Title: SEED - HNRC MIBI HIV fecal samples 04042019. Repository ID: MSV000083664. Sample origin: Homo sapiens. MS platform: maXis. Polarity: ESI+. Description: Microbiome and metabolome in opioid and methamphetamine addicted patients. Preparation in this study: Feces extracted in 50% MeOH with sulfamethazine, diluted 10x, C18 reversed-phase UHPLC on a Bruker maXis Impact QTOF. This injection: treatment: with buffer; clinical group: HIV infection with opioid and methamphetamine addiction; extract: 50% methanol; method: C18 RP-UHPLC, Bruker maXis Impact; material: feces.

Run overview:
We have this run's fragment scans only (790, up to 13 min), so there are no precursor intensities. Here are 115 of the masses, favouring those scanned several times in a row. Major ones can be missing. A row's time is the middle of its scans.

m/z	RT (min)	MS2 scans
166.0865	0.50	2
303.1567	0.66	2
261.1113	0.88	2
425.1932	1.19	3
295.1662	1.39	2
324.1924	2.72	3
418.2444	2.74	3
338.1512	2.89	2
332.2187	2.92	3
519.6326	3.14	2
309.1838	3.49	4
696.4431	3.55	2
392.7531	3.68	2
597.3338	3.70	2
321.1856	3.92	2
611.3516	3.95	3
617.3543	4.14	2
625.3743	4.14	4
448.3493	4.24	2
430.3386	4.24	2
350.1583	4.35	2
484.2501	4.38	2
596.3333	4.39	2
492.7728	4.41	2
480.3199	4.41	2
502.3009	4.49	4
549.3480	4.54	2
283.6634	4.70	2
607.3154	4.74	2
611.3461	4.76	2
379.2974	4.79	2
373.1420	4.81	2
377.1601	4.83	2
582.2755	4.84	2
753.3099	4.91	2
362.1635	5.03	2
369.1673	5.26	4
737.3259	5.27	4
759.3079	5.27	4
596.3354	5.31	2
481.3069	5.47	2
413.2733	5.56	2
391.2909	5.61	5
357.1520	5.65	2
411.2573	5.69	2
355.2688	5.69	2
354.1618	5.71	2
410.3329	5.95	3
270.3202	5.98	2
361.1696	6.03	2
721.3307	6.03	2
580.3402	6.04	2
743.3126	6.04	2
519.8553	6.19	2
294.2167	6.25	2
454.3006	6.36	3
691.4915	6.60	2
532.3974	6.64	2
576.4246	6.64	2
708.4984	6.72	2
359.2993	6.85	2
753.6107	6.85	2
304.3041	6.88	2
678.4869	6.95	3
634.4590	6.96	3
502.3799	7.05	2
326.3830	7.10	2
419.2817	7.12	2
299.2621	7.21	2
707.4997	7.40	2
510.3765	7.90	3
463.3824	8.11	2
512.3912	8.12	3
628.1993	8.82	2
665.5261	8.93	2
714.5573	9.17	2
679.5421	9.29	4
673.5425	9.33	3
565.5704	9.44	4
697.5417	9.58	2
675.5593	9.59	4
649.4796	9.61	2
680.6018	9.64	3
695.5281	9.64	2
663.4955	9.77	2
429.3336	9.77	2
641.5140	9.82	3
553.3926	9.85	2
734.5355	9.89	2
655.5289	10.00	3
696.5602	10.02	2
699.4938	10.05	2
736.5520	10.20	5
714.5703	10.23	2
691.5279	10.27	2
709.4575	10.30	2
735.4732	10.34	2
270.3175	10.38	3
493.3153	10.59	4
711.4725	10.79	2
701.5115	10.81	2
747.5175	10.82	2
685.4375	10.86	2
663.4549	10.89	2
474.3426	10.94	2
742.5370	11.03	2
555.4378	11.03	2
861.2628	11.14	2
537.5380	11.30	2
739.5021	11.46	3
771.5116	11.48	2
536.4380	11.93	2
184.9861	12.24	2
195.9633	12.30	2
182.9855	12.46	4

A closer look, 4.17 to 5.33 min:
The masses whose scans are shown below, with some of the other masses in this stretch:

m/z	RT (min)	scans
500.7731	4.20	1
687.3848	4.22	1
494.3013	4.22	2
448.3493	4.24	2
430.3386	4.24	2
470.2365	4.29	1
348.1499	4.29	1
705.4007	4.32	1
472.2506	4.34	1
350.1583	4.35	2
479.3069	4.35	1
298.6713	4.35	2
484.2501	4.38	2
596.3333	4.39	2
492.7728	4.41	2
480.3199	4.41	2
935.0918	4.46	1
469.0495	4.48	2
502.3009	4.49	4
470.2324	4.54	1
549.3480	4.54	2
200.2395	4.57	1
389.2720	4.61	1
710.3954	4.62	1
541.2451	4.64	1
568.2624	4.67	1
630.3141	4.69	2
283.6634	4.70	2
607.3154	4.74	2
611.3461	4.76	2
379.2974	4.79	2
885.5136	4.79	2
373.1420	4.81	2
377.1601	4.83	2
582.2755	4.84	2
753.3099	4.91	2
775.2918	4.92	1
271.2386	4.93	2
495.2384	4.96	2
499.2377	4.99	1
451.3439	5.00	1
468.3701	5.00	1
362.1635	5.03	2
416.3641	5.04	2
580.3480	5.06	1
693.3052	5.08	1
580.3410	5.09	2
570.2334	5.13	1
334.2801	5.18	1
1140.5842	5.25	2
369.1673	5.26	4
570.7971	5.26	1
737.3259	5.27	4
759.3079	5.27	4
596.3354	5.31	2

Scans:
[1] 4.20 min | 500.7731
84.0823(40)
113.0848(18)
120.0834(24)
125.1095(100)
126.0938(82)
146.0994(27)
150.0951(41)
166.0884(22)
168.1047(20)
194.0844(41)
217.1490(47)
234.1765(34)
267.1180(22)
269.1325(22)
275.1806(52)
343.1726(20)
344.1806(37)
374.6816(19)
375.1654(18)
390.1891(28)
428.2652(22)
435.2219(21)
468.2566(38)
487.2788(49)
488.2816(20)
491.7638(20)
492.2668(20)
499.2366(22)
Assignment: Small ions: 84.0823 C5H10N+. Possible markers: 84.0823 (lysine or pipecolate immonium).

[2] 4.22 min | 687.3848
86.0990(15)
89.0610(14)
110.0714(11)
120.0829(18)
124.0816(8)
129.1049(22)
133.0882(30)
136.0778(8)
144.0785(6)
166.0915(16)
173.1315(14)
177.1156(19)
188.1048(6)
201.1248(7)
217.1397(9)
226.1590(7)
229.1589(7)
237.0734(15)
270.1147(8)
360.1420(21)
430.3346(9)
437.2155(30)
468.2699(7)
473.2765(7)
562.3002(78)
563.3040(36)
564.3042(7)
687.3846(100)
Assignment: Small ions: 89.0610 C4H9O2+. Possible markers: 89.0610 (polyethylene glycol unit).

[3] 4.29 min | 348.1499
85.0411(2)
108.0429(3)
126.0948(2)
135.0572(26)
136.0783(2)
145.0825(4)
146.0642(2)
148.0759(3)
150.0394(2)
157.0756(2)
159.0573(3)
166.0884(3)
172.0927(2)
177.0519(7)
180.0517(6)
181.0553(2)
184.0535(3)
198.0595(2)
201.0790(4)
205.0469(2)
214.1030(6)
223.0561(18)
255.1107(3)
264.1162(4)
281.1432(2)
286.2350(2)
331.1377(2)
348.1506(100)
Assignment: Formula candidates: C16H22N5O2S+, score 0.10. Small ions: 85.0411 C3H5N2O+.

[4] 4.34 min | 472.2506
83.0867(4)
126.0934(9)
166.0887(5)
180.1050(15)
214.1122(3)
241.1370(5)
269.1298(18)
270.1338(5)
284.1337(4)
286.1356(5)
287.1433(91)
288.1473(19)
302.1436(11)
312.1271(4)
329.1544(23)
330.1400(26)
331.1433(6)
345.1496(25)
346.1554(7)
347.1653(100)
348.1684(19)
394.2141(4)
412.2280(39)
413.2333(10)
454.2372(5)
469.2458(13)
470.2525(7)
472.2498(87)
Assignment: Ion C25H34N3O6+, likely [M+H]+ of C25H33N3O6; structure open.
Peak formulas, by exact mass: 269.1298: C16H17N2O2+; 329.1544: C23H21O2+; 345.1496: C23H21O3+; 347.1653: C23H23O3+; 394.2141: C23H28N3O3+ (C2H6O3 lost); 412.2280: C23H30N3O4+ (C2H4O2 lost); 454.2372: C25H32N3O5+ (H2O lost); 472.2498: C25H34N3O6+ (precursor)

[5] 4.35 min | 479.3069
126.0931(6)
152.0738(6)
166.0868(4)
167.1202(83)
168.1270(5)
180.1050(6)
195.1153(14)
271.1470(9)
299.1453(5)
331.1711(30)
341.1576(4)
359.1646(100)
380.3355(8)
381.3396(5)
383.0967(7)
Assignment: Small ions: 167.1202 C9H15N2O+, 126.0931 C7H12NO+.

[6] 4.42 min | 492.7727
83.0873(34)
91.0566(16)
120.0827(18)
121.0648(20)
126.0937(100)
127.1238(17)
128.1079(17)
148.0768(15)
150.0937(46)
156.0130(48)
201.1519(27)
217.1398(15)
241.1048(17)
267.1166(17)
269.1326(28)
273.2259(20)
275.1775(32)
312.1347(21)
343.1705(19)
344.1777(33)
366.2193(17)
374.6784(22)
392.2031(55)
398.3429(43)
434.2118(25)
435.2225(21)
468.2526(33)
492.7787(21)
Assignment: Small ions: 127.1238 C7H15N2+, 83.0873 C6H11+.

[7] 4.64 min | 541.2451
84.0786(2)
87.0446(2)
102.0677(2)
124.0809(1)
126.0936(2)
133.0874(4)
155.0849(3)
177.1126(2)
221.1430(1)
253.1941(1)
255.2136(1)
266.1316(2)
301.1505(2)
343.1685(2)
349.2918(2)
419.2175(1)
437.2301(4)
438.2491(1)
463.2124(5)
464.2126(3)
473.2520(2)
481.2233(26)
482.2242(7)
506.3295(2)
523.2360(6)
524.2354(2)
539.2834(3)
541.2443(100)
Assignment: Ion C28H38NaO9+, likely [M+Na]+ of C28H38O9; structure open.
Peak formulas, by exact mass: 87.0446: C4H7O2+; 133.0874: C6H13O3+; 177.1126: C8H17O4+; 255.2136: C19H27+; 301.1505: C11H25O9+; 343.1685: C22H24NaO2+ (C6H14O7 lost); 419.2175: C25H32NaO4+ (C3H6O5 lost); 437.2301: C25H34NaO5+ (C3H4O4 lost); 523.2360: C28H36NaO8+ (H2O lost); 541.2443: C28H38NaO9+ (precursor)

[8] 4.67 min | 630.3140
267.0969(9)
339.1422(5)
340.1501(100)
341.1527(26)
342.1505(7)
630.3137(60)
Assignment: Formula candidates: C30H48NO13+, score 0.20.

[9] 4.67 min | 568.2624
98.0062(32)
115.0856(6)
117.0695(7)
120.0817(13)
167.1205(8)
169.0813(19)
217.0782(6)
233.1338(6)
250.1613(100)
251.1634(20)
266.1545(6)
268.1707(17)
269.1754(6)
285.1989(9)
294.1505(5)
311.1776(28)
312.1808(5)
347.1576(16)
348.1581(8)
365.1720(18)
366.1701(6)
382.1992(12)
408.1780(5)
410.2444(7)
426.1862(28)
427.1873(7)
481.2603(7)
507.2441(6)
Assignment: Ion C29H38N5O5S+, likely [M+H]+ of C29H37N5O5S; structure open. Likely class: Carboxylic acids and derivatives.
Peak formulas, by exact mass: 98.0062: C4H4NS+; 117.0695: C9H9+; 120.0817: C8H10N+; 365.1720: C22H25N2OS+; 366.1701: C22H24NO4+; 382.1992: C22H28N3OS+ (C7H10N2O4 lost); 507.2441: C28H35N4O3S+ (CH3NO2 lost)
Chance of each structure for C29H37N5O5S [M+H]+: CC(C)C(NC(N)=O)C(=O)NC(Cc1ccccc1)CC(O)C(Cc1ccccc1)NC(=O)OCc1cncs1 (in silico) 23%; none of these 77%

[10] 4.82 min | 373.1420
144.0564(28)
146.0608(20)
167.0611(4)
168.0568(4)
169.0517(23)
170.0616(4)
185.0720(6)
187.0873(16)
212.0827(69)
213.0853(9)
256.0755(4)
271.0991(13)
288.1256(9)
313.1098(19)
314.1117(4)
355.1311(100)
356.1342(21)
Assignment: Ion C20H17N6O2+, likely [M+H]+ of C20H16N6O2; structure open.
Peak formulas, by exact mass: 144.0564: C8H6N3+; 146.0608: C9H8NO+; 167.0611: C11H7N2+; 169.0517: C9H5N4+; 170.0616: C11H8NO+; 185.0720: C11H9N2O+ (C9H8N4O lost); 187.0873: C11H11N2O+ (C9H6N4O lost); 212.0827: C12H10N3O+ (C8H7N3O lost); 271.0991: C17H11N4+ (C3H6N2O2 lost); 288.1256: C17H14N5+ (C3H3NO2 lost); 313.1098: C19H13N4O+ (CH4N2O lost); 355.1311: C20H15N6O+ (H2O lost)
Chance of each structure for C20H16N6O2 [M+H]+: Cc1cc(C#N)cc(CO)c1Oc1cc(N)nc(Nc2ccc(C#N)cc2)n1 (in silico) 23%; none of these 77%

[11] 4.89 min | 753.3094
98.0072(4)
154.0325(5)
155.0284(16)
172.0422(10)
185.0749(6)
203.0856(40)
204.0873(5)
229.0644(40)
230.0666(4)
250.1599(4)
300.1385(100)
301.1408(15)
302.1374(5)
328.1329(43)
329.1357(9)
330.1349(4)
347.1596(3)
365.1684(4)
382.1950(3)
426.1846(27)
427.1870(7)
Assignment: [M+H]+ of C37H48N6O7S2; best candidate, uncertain: CC(C)C(NC(=O)N(C)Cc1csc(C(C)(O)CO)n1)C(=O)NC(Cc1ccccc1)CC(O)C(Cc1ccccc1)NC(=O)OCc1cncs1. Likely class: Carboxylic acids and derivatives.
Peak formulas, by exact mass: 154.0325: C7H8NOS+; 155.0284: C6H7N2OS+; 185.0749: C8H13N2OS+
Chance of each structure for C37H48N6O7S2 [M+H]+: CC(C)C(NC(=O)N(C)Cc1csc(C(C)(O)CO)n1)C(=O)NC(Cc1ccccc1)CC(O)C(Cc1ccccc1)NC(=O)OCc1cncs1 63%; CC(C)C(NC(=O)N(C)Cc1csc(C(C)(C)OO)n1)C(=O)NC(Cc1ccccc1)CC(O)C(Cc1ccccc1)NC(=O)OCc1cncs1 8%; none of these 29%

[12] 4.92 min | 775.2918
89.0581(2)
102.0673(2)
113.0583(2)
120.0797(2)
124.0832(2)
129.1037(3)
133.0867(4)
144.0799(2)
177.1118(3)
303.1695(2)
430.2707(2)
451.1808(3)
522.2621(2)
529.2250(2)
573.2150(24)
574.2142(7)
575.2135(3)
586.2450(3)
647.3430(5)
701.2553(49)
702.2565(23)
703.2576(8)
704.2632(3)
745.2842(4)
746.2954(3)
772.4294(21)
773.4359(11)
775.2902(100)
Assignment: Appears at about the same time as scan 11, and the two masses fit one molecule, C37H48N6O7S2, as [M+H]+ there and [M+Na]+ here. The ion is then C37H48N6NaO7S2+.
Peak formulas, by exact mass: 129.1037: C6H13N2O+; 144.0799: C8H11NNa+; 745.2842: C36H46N6NaO6S2+ (CH2O lost); 775.2902: C37H48N6NaO7S2+ (precursor)
Chance of each structure for C37H48N6O7S2 [M+Na]+: CC(C)C(NC(=O)N(C)Cc1csc(C(C)(O)CO)n1)C(=O)NC(Cc1ccccc1)CC(O)C(Cc1ccccc1)NC(=O)OCc1cncs1 38%; CC(C)C(NC(=O)N(C)Cc1csc(C(C)(C)OO)n1)C(=O)NC(Cc1ccccc1)CC(O)C(Cc1ccccc1)NC(=O)OCc1cncs1 28%; none of these 34%

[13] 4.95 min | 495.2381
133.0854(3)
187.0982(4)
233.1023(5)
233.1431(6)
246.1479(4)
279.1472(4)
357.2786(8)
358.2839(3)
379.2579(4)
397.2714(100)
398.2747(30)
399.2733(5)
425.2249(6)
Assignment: Ion C24H40NaO7S+, likely [M+Na]+ of C24H40O7S; structure open. Likely class: Steroids and steroid derivatives.
Peak formulas, by exact mass: 357.2786: C22H38NaO2+ (C2H2O5S lost); 397.2714: C24H38NaO3+ (H2O4S lost)
Chance of each structure for C24H40O7S [M+Na]+: CC(CCC(=O)O)C1CCC2C3CCC4CC(OS(=O)(=O)O)CCC4(C)C3CC(O)C12C 10%; deoxycholic acid 12-sulfate, CC(CCC(=O)O)C1CCC2C3CCC4CC(O)CCC4(C)C3CC(OS(=O)(=O)O)C12C 5%; Ursodeoxycholic acid 3-sulfate, CC(CCC(=O)O)C1CCC2C3C(O)CC4CC(OS(=O)(=O)O)CCC4(C)C3CCC12C 4%; none of these 81%

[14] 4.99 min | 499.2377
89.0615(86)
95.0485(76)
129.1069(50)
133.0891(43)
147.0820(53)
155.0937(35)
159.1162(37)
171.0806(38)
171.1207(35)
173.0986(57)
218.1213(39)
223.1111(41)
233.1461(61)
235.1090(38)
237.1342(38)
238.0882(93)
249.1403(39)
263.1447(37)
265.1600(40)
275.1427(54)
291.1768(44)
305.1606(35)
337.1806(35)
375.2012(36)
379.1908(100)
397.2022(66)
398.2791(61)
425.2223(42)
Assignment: Best ion formula, uncertain: C28H35O8+. A better scan would help confirm this.
Peak formulas, by exact mass: 95.0485: C6H7O+; 147.0820: C10H11O+; 159.1162: C12H15+; 171.0806: C12H11O+; 223.1111: C16H15O+; 237.1342: C10H21O6+; 263.1447: C19H19O+; 265.1600: C19H21O+; 275.1427: C20H19O+; 291.1768: C21H23O+; 305.1606: C14H25O7+ (C14H10O lost); 337.1806: C22H25O3+ (C6H10O5 lost); 379.1908: C24H27O4+ (C4H8O4 lost); 397.2022: C24H29O5+ (C4H6O3 lost)

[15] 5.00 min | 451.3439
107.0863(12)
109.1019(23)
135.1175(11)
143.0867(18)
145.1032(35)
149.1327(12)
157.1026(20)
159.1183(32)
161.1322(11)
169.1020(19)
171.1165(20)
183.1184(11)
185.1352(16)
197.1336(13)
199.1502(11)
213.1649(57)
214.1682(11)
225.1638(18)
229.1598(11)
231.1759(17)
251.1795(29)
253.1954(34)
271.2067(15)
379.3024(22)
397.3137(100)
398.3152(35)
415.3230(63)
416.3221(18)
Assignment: Ion formula C27H47O5+; adduct and structure open. Likely class: Steroids and steroid derivatives.
Peak formulas, by exact mass: 107.0863: C8H11+; 109.1019: C8H13+; 135.1175: C10H15+; 143.0867: C11H11+; 145.1032: C11H13+; 149.1327: C11H17+; 157.1026: C12H13+; 159.1183: C12H15+; 161.1322: C12H17+; 169.1020: C13H13+; 171.1165: C13H15+; 183.1184: C14H15+; 197.1336: C15H17+; 199.1502: C15H19+; 213.1649: C16H21+; 225.1638: C17H21+; 229.1598: C16H21O+; 231.1759: C16H23O+; 379.3024: C27H39O+; 397.3137: C27H41O2+ (3 H2O lost); 415.3230: C27H43O3+ (2 H2O lost)

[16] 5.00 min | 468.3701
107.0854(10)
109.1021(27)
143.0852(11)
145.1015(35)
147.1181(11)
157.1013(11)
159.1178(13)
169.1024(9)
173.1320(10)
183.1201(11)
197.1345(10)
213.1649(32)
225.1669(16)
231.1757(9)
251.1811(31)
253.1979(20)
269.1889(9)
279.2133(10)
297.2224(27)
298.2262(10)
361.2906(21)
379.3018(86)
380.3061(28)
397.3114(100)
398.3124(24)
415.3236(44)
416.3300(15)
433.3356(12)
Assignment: Ion C27H50NO5+, likely [M+NH4]+ of C27H46O5; structure open. Likely class: Steroids and steroid derivatives.
Peak formulas, by exact mass: 107.0854: C8H11+; 109.1021: C8H13+; 143.0852: C11H11+; 145.1015: C11H13+; 147.1181: C11H15+; 157.1013: C12H13+; 159.1178: C12H15+; 169.1024: C13H13+; 173.1320: C13H17+; 197.1345: C15H17+; 213.1649: C16H21+; 231.1757: C16H23O+; 251.1811: C19H23+; 253.1979: C19H25+; 379.3018: C27H39O+; 397.3114: C27H41O2+; 415.3236: C27H43O3+ (2 H2O + NH3 lost); 433.3356: C27H45O4+ (H2O + NH3 lost)

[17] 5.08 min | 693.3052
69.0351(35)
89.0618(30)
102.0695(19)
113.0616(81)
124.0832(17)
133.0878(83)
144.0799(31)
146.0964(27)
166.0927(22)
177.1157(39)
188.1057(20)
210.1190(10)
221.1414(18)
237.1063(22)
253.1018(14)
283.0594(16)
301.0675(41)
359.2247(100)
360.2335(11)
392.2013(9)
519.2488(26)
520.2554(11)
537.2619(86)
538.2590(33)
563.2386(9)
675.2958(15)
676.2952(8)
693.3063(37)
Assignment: Precursor loses H2O to 675.2958. Small ions: 113.0616 C6H9O2+, 69.0351 C4H5O+.

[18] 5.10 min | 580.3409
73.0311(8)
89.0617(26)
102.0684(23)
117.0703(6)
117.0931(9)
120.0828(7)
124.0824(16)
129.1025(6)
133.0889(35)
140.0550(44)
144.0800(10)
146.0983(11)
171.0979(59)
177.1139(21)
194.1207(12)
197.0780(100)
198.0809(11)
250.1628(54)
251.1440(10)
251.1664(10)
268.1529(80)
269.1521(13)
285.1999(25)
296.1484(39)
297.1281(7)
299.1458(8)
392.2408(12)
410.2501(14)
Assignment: Small ions: 146.0983 C10H12N+, 117.0703 C9H9+.

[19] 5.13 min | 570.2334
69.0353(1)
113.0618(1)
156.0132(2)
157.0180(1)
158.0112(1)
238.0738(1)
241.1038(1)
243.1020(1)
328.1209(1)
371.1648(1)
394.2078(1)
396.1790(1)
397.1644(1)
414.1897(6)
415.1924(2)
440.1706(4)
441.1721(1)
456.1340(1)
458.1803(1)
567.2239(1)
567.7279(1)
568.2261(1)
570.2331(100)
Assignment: Formula candidates: C30H36NO10+, score 0.13; C22H40N3O12S+, score 0.11. Small ions: 69.0353 C4H5O+.

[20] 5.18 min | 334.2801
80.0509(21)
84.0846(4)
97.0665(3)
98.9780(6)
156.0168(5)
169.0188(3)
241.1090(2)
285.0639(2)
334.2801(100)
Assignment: Small ions: 97.0665 C6H9O+, 80.0509 C5H6N+.

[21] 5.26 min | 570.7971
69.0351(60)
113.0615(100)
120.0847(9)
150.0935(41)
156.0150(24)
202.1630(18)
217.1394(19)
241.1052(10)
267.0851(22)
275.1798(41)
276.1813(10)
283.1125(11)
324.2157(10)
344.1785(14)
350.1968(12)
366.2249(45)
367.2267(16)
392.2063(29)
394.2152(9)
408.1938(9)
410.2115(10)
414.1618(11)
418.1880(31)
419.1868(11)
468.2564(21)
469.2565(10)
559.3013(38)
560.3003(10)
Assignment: Small ions: 113.0615 C6H9O2+, 69.0351 C4H5O+.

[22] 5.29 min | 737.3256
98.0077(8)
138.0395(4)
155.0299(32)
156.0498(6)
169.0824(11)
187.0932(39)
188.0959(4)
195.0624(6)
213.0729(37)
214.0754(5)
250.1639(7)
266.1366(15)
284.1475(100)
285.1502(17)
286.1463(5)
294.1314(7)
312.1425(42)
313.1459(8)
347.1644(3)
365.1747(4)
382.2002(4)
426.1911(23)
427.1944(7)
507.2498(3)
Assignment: Ion C37H49N6O6S2+, likely [M+H]+ of C37H48N6O6S2; structure open.
Peak formulas, by exact mass: 98.0077: C4H4NS+; 138.0395: C3H8NO5+; 155.0299: C2H7N2O6+; 169.0824: C4H13N2O5+

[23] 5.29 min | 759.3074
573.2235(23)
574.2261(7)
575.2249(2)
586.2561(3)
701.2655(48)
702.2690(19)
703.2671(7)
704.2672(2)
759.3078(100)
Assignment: Elutes with scan 22, and the two masses fit one molecule, C37H48N6O6S2, as [M+H]+ there and [M+Na]+ here. So this ion is probably C37H48N6NaO6S2+.

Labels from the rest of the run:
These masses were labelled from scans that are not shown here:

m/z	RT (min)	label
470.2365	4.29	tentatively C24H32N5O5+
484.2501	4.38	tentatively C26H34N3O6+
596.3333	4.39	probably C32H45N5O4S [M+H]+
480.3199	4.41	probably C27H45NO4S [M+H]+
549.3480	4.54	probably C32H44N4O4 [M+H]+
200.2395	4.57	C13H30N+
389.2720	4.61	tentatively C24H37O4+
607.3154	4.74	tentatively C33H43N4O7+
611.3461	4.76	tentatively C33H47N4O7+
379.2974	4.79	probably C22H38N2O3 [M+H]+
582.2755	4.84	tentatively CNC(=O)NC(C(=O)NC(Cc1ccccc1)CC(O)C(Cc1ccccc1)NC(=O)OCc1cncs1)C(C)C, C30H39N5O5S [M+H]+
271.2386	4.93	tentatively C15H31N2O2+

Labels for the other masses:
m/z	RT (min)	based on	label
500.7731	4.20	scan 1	unknown
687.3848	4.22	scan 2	unknown
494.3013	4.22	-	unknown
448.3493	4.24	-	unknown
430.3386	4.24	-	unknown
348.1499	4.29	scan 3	unknown
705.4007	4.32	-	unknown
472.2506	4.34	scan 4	probably C25H33N3O6 [M+H]+
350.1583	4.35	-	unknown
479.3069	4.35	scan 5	unknown
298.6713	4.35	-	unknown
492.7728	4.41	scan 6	unknown
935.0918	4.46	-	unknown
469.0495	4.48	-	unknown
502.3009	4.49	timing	probably [M+Na]+ of the molecule that gives 480.3199 (C27H45NO4S)
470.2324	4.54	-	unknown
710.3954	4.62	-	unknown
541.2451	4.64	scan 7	probably C28H38O9 [M+Na]+
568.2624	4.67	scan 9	probably C29H37N5O5S [M+H]+
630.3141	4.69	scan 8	unknown
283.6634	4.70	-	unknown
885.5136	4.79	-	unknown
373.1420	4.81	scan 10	probably C20H16N6O2 [M+H]+
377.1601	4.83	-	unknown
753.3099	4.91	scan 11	tentatively CC(C)C(NC(=O)N(C)Cc1csc(C(C)(O)CO)n1)C(=O)NC(Cc1ccccc1)CC(O)C(Cc1ccccc1)NC(=O)OCc1cncs1, C37H48N6O7S2 [M+H]+
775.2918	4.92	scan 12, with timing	probably [M+Na]+ of the molecule that gives 753.3099 (C37H48N6O7S2)
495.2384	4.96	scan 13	probably C24H40O7S [M+Na]+
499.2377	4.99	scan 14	tentatively C28H35O8+
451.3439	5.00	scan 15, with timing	probably [M+H]+ of the molecule that gives 468.3701 (C27H46O5)
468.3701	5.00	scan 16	probably C27H46O5 [M+NH4]+
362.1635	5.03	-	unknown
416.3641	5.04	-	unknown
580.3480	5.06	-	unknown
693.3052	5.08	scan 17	unknown
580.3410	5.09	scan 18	unknown
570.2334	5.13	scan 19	unknown
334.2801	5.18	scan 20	unknown
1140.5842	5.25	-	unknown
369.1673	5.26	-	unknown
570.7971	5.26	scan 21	unknown
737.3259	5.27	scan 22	probably C37H48N6O6S2 [M+H]+
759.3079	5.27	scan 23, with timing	probably [M+Na]+ of the molecule that gives 737.3259 (C37H48N6O6S2)
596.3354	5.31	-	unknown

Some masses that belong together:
- At 4.41 min, 2 masses probably come from one molecule, C27H45NO4S: 480.3199 [M+H]+ and 502.3009 [M+Na]+.
- At 4.91 min, 2 masses probably come from one molecule, tentatively CC(C)C(NC(=O)N(C)Cc1csc(C(C)(O)CO)n1)C(=O)NC(Cc1ccccc1)CC(O)C(Cc1ccccc1)NC(=O)OCc1cncs1 (C37H48N6O7S2): 753.3099 [M+H]+ and 775.2918 [M+Na]+.
- At 5.00 min, 2 masses probably come from one molecule, C27H46O5: 468.3701 [M+NH4]+ and 451.3439 [M+H]+.
- At 5.27 min, 2 masses probably come from one molecule, C37H48N6O6S2: 737.3259 [M+H]+ and 759.3079 [M+Na]+.